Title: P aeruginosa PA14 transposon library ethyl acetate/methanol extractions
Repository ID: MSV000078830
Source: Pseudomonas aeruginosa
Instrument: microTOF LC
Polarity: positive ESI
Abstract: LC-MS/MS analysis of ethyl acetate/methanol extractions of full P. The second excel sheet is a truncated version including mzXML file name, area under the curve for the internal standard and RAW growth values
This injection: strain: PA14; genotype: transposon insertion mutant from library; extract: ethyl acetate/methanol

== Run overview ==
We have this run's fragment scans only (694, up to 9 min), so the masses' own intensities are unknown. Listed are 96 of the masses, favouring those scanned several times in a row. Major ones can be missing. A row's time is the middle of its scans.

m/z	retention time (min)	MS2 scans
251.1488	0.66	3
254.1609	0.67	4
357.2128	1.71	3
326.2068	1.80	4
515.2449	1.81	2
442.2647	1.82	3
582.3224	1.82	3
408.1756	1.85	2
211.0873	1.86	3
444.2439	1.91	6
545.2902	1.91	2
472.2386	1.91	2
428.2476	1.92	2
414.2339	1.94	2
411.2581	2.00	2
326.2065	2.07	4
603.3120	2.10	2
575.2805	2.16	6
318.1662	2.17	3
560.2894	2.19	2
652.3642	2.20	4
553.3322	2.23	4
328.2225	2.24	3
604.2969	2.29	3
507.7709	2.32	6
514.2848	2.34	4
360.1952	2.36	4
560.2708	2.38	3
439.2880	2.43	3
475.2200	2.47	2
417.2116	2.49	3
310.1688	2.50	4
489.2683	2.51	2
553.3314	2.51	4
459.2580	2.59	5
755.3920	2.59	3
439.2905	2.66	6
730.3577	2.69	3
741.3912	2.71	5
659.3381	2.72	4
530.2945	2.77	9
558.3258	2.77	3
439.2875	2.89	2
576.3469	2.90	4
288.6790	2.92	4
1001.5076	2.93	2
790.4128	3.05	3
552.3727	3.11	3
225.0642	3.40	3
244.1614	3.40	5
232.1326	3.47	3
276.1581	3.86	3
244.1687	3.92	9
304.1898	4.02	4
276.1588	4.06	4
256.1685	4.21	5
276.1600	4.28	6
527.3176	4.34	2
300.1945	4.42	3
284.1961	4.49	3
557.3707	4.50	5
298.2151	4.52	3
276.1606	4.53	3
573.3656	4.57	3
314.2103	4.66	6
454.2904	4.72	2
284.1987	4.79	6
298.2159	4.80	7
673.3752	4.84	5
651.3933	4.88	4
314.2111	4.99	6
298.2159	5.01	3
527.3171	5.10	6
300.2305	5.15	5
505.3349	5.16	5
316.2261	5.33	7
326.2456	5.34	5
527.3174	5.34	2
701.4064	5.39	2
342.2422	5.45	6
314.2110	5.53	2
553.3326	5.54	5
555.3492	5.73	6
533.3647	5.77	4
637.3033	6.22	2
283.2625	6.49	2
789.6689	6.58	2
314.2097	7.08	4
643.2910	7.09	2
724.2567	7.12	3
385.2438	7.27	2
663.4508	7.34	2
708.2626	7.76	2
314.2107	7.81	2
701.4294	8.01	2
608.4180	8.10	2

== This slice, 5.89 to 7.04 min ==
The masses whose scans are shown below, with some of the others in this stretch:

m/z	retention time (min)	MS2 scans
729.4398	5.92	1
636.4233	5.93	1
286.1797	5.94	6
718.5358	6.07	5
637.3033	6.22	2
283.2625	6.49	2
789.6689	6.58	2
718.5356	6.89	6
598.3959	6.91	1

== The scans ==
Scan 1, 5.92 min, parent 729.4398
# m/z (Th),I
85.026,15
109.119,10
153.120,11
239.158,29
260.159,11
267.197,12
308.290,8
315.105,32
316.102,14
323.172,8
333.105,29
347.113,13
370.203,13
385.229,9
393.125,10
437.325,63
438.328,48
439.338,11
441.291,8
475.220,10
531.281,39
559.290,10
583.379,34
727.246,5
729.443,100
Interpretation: C36H66NaO13+; most likely C36H66O13 as [M+Na]+. No structure assigned. This scan alone may not settle the call. (p = 0.71).
Peak formulas, by exact mass: 85.026: C2H6NaO2+; 267.197: C16H27O3+; 323.172: C14H27O8+; 333.105: C10H21O12+; 583.379: C30H56NaO9+ (loss of C6H10O4); 729.443: C36H66NaO13+ (precursor)
Structure candidates for C36H66O13 [M+Na]+, most likely first: 12% CCCCCCCCCCCC(CC(=O)OC(CCCCCCC)CC(=O)O)OC1OC(C)C(O)C(O)C1OC1OC(C)C(O)C(O)C1O (in silico); 88% not listed

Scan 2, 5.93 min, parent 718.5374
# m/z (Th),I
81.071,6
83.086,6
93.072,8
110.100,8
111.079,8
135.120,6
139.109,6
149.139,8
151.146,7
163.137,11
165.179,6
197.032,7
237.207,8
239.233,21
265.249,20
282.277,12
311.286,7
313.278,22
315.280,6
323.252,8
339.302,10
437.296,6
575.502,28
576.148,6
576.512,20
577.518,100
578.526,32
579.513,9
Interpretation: C39H77NO8P+; most likely C39H76NO8P as [M+H]+. No structure assigned. (p = 0.98). Class: Glycerophospholipids.
Peak formulas, by exact mass: 81.071: C6H9+; 83.086: C6H11+; 93.072: C7H9+; 111.079: C7H11O+; 151.146: C11H19+; 265.249: C18H33O+; 282.277: C18H36NO+; 339.302: C25H39+; 575.502: C37H67O4+; 576.512: C33H71NO4P+ (loss of C6H6O4); 577.518: C37H69O4+ (loss of C2H8NO4P); 578.526: C33H73NO4P+ (loss of C6H4O4); 579.513: C33H72O5P+ (loss of C6H5NO3)

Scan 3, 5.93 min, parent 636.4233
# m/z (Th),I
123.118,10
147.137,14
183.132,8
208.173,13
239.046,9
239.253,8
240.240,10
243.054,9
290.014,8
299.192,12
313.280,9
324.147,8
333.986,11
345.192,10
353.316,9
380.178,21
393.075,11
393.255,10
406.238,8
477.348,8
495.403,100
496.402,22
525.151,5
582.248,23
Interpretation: Ion formula probably C32H63NO9P+. (p = 0.61).
Peak formulas, by exact mass: 123.118: C9H15+; 147.137: C8H19O2+; 239.046: C11H12O4P+; 324.147: C16H22NO6+; 406.238: C19H37NO6P+; 477.348: C29H50O3P+; 495.403: C30H55O5+ (loss of C2H8NO4P); 496.402: C29H54NO5+ (loss of C3H9O4P)

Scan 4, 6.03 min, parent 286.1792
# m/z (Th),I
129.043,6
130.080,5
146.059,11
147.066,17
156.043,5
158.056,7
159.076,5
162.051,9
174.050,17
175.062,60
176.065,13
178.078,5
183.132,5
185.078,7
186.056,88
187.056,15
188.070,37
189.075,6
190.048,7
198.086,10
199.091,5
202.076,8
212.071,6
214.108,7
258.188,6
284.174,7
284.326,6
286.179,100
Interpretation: C18H24NO2+; most likely C18H23NO2 as [M+H]+. No structure assigned. (p = 0.80). Class: Quinolines and derivatives. This scan alone may not settle the call.
Peak formulas, by exact mass: 146.059: C9H8NO+ (loss of C9H16O); 156.043: C10H6NO+ (loss of C8H18O); 186.056: C11H8NO2+ (loss of C7H16); 188.070: C11H10NO2+ (loss of C7H14); 258.188: C17H24NO+ (loss of CO)

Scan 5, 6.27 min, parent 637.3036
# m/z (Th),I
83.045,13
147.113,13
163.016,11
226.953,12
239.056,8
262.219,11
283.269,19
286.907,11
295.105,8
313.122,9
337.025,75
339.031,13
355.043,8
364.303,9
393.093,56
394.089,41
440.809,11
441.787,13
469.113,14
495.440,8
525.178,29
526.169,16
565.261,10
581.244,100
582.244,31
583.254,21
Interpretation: Ion formula probably C23H46N6NaO13+. (p = 0.68).
Peak formulas, by exact mass: 262.219: C17H28NO+; 393.093: C9H18N6NaO10+; 469.113: C11H22N6NaO13+ (loss of C12H24); 525.178: C15H30N6NaO13+ (loss of C8H16); 581.244: C19H38N6NaO13+ (loss of C4H8)
Structure candidates for C23H46N6O13 [M+Na]+, most likely first: 26% Neomycin, NCC1OC(OC2C(CO)OC(OC3C(O)C(N)CC(N)C3OC3OC(CN)C(O)C(O)C3N)C2O)C(N)C(O)C1O; 74% not listed

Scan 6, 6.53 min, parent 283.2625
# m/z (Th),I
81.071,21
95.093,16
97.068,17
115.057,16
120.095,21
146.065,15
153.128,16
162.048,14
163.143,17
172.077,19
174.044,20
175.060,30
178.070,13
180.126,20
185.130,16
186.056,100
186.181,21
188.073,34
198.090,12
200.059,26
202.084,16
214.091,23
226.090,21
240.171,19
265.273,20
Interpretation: Ion formula probably C18H35O2+. This scan alone may not settle the call. Much of the strong signal is not assigned to this ion.

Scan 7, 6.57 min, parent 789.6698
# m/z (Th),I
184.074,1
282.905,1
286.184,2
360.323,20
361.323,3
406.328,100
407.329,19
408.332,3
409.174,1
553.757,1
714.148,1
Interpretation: Ion formula probably C46H90N2NaO6+. (p = 0.51)

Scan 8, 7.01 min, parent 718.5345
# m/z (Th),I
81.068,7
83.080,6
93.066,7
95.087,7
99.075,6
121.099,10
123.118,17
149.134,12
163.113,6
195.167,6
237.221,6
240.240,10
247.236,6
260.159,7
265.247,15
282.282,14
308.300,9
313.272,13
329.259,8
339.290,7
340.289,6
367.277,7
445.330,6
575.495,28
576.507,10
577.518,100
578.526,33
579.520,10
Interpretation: C39H77NO8P+; most likely C39H76NO8P as [M+H]+. No structure assigned. (p = 0.98). Class: Glycerophospholipids.
Peak formulas, by exact mass: 81.068: C6H9+; 95.087: C7H11+; 121.099: C9H13+; 123.118: C9H15+; 149.134: C11H17+; 163.113: C11H15O+; 237.221: C16H29O+; 282.282: C18H36NO+; 313.272: C19H37O3+; 339.290: C21H39O3+; 576.507: C33H71NO4P+ (loss of C6H6O4); 577.518: C37H69O4+ (loss of C2H8NO4P); 578.526: C33H73NO4P+ (loss of C6H4O4)

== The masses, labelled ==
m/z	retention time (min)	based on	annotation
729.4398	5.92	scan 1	probably C36H66O13 [M+Na]+
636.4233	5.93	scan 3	tentatively C32H63NO9P+
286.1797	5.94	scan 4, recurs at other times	probably C18H23NO2 [M+H]+ (perhaps background, or a peak's tail)
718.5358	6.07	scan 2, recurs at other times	probably C39H76NO8P [M+H]+ (perhaps background, or a peak's tail)
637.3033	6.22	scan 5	tentatively C23H46N6NaO13+
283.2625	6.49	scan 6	tentatively C18H35O2+ (the spectrum may be mixed)
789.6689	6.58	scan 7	tentatively C46H90N2NaO6+
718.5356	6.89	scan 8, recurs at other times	probably C39H76NO8P [M+H]+ (perhaps background, or a peak's tail)
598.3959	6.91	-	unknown